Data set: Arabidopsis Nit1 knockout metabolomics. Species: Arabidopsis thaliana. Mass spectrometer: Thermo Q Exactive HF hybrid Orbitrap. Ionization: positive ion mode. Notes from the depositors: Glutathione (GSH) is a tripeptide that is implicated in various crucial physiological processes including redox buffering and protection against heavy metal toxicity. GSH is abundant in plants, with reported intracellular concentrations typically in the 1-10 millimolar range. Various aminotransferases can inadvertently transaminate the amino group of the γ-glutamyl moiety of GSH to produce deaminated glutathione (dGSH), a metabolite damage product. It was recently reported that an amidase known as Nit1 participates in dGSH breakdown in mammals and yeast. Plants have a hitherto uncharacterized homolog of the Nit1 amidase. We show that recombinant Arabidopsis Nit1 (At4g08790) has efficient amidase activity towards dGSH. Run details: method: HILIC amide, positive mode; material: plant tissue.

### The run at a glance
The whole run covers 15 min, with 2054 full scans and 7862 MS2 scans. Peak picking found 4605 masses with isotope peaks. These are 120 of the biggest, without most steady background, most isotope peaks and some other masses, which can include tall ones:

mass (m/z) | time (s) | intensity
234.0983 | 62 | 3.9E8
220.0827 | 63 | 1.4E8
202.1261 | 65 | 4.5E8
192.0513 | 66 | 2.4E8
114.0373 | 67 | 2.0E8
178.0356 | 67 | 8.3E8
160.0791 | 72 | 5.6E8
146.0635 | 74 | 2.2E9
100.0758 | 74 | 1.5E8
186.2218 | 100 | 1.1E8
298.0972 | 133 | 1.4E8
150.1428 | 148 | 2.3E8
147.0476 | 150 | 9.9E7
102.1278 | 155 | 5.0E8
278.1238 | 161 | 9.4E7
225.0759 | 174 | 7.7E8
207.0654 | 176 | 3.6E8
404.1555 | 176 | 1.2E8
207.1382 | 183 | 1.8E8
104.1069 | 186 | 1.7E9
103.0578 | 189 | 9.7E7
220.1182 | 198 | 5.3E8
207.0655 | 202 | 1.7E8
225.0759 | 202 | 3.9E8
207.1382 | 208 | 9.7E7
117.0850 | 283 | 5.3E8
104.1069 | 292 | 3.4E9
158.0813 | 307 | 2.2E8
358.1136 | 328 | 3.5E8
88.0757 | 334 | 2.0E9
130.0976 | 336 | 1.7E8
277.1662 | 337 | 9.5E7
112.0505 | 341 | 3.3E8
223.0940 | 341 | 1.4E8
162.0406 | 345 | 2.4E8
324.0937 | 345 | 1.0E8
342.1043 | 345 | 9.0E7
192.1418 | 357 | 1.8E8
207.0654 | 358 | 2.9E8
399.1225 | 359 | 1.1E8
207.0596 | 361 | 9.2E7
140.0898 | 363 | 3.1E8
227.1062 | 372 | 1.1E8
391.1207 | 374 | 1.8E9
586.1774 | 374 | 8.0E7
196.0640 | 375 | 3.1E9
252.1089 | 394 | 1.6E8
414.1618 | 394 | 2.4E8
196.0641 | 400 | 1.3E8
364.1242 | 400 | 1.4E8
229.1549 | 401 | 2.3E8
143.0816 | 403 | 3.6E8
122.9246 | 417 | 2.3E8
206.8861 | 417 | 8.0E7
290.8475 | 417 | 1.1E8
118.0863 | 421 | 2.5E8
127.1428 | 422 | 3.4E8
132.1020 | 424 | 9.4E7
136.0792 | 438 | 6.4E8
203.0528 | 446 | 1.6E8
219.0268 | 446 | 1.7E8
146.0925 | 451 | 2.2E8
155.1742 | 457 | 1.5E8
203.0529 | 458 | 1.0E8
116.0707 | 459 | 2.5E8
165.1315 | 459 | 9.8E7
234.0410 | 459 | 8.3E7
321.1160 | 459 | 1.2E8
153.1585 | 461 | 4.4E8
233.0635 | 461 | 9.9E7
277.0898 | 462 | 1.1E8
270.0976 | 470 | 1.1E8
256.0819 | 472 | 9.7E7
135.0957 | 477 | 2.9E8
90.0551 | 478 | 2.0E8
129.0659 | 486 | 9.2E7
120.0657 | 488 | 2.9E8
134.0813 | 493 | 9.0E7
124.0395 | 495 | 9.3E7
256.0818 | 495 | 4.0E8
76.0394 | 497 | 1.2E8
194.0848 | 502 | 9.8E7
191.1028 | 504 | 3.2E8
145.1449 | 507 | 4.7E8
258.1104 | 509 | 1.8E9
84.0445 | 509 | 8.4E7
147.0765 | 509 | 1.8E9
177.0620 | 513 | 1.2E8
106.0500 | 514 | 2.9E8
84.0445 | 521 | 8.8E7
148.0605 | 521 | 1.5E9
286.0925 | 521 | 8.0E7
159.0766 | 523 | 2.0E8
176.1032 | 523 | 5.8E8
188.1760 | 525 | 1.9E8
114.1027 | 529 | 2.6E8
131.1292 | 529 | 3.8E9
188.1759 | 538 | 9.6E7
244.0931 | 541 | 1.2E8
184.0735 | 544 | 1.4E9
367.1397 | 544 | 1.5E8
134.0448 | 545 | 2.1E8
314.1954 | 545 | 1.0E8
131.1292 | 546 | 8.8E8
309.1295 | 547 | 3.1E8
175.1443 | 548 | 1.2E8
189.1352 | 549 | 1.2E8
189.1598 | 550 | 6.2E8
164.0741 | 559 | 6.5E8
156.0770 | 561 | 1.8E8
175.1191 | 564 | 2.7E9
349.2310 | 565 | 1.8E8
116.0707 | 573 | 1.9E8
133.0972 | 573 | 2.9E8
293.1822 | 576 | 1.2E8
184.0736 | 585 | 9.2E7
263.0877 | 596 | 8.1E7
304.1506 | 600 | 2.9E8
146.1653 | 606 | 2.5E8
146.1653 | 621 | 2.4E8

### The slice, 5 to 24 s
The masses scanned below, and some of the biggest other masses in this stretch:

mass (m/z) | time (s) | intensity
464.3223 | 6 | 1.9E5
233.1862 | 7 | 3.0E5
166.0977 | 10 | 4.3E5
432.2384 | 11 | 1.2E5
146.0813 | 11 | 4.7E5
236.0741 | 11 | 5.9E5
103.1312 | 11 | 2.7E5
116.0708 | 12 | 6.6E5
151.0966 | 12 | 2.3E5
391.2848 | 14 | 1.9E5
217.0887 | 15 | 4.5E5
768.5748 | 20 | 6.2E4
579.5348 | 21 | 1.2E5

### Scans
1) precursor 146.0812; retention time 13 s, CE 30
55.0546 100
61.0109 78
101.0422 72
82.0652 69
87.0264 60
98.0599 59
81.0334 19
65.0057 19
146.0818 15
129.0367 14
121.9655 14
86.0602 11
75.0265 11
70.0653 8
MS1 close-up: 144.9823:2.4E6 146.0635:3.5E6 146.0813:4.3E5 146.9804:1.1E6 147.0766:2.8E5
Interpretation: [M+H]+ of C6H11NO3; a weak lead is N-Isobutyrylglycine, CC(C)C(=O)NCC(=O)O or something close to it. The spectrum may be mixed.

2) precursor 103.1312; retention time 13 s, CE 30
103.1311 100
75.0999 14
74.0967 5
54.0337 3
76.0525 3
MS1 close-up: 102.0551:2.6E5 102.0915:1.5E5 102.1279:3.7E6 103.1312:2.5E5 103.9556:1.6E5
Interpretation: Ion formula C6H16N+; adduct and structure open. What was isolated is the M+1 isotope of that ion.

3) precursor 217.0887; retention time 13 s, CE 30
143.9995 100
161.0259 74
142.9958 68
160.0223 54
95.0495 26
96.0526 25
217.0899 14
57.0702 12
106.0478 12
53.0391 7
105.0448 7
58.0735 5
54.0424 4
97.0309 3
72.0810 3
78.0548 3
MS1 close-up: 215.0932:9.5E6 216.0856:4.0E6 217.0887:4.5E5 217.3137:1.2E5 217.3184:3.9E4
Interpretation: Likely magnesium adduct ion: MgC4H16N3O4Na+. Confidence 0.55.

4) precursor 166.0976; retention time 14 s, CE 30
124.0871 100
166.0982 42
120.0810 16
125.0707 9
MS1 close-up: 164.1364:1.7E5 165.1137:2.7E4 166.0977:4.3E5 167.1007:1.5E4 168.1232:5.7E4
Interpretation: C8H12N3O+; most likely C8H11N3O as [M+H]+. No structure assigned. Confidence 0.86.
Annotated peaks: 124.0871 C6H10N3+; 125.0707 C6H9N2O+; 166.0982 precursor

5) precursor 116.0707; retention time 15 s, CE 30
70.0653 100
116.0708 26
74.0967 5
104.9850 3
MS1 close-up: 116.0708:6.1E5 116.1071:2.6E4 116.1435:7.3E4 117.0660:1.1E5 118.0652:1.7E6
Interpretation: C5H10NO2+; most likely C5H9NO2 as [M+H]+. No structure assigned. Confidence 0.78.
Structure candidates for C5H9NO2 [M+H]+, most likely first: Proline, O=C(O)C1CCCN1: 36%; other: 64%
Annotated peaks: 70.0653 C4H8N+; 116.0708 precursor

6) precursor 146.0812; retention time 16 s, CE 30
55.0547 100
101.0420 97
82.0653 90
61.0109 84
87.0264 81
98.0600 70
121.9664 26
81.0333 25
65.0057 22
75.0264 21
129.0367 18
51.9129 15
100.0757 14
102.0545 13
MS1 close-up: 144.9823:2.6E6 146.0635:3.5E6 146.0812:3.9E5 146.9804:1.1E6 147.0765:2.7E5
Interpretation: [M+H]+ of C6H11NO3; a weak lead is N-Isobutyrylglycine, CC(C)C(=O)NCC(=O)O or something close to it. The spectrum may be mixed.

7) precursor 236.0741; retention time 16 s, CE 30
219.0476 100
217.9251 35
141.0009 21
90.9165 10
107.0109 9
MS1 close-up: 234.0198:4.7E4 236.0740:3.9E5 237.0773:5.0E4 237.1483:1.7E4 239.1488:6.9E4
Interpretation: Best ion formula, uncertain: C12H14NO2S+. Confidence 0.62.
Annotated peaks: 141.0009 C6H5O2S+; 219.0476 C12H11O2S+

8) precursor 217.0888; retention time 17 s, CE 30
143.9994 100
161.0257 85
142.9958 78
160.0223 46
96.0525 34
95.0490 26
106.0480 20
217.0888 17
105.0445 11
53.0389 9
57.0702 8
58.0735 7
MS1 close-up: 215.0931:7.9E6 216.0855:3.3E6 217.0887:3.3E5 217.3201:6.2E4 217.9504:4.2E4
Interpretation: Likely magnesium adduct ion: MgC4H16N3O4Na+. Confidence 0.55.

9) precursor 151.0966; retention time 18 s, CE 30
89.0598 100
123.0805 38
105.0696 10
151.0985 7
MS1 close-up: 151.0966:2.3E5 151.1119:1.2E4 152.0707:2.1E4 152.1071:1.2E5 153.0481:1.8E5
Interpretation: Tentatively Triethylene glycol, OCCOCCOCCO (C6H14O4, [M+H]+). Confidence 0.67.
Structure candidates for C6H14O4 [M+H]+, most likely first: Triethylene glycol, OCCOCCOCCO: 67%; other: 33%
Annotated peaks: 89.0598 C4H9O2+

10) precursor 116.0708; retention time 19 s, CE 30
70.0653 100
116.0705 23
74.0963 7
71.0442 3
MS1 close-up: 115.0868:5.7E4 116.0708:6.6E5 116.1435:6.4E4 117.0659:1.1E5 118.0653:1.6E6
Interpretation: C5H10NO2+; most likely C5H9NO2 as [M+H]+. No structure assigned. Confidence 0.78.
Structure candidates for C5H9NO2 [M+H]+, most likely first: Proline, O=C(O)C1CCCN1: 36%; other: 64%
Annotated peaks: 70.0653 C4H8N+; 116.0705 precursor

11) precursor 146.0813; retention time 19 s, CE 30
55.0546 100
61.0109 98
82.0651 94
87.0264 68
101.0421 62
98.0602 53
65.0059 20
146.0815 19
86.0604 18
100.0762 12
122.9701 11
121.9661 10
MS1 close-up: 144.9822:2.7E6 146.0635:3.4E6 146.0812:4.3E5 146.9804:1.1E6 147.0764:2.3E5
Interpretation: [M+H]+ of C6H11NO3; a weak lead is N-Isobutyrylglycine, CC(C)C(=O)NCC(=O)O or something close to it. Confidence 0.65. The spectrum may be mixed.
Structure candidates for C6H11NO3 [M+H]+, most likely first: N-Isobutyrylglycine, CC(C)C(=O)NCC(=O)O: 21%; O=C(O)C1CCC(O)CN1: 4%; other: 75%
Annotated peaks: 55.0546 C4H7+; 82.0651 C5H8N+; 86.0604 C4H8NO+; 98.0602 C5H8NO+; 100.0762 C5H10NO+; 146.0815 precursor

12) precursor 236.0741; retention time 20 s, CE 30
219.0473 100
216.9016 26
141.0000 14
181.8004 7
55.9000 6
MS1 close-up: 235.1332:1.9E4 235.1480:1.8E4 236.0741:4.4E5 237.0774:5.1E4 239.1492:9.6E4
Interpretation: Best ion formula, uncertain: C12H14NO2S+. Confidence 0.54.
Annotated peaks: 141.0000 C6H5O2S+; 219.0473 C12H11O2S+

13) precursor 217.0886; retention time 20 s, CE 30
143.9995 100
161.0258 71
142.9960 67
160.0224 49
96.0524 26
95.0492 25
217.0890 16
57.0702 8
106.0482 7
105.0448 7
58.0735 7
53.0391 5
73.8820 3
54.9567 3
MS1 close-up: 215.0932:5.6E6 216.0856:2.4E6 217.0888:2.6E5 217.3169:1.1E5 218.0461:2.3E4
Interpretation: Likely magnesium adduct ion: MgC4H16N3O4Na+. Confidence 0.55.

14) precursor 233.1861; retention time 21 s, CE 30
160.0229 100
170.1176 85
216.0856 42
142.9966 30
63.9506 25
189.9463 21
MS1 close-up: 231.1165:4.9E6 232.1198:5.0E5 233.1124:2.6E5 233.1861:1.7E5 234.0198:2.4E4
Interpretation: Best ion formula, uncertain: C11H25N2O3+. Much of the strong signal is not assigned to this ion. The spectrum may be mixed.

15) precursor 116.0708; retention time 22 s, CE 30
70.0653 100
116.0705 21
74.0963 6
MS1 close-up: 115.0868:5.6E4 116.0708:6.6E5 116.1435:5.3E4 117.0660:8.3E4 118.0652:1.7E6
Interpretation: [M+H]+ of C5H9NO2; probably Proline, O=C(O)C1CCCN1 or a near isomer. Confidence 0.79.
Structure candidates for C5H9NO2 [M+H]+, most likely first: Proline, O=C(O)C1CCCN1: 43%; 2-(prop-1-enylamino)acetic acid, CC=CNCC(=O)O: 3%; other: 54%
Annotated peaks: 70.0653 C4H8N+; 116.0705 precursor

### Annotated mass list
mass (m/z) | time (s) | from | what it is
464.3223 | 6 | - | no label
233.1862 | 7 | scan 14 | tentatively C11H25N2O3+ (the spectrum may be mixed)
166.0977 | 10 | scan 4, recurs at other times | probably C8H11N3O [M+H]+ (perhaps background, or a peak's tail)
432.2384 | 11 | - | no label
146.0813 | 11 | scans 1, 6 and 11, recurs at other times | tentatively N-Isobutyrylglycine or an isomer, C6H11NO3 [M+H]+ (the spectrum may be mixed) (perhaps background, or a peak's tail)
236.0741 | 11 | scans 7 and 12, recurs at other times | tentatively C12H14NO2S+ (perhaps background, or a peak's tail)
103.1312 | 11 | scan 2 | perhaps an isotope peak of C6H16N+
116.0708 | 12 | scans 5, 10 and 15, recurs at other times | likely Proline or an isomer, C5H9NO2 [M+H]+ (perhaps background, or a peak's tail)
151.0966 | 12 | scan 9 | tentatively Triethylene glycol, C6H14O4 [M+H]+, usually a lab contaminant
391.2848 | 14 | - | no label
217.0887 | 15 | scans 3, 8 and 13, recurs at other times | probably a magnesium adduct ion (perhaps background, or a peak's tail)
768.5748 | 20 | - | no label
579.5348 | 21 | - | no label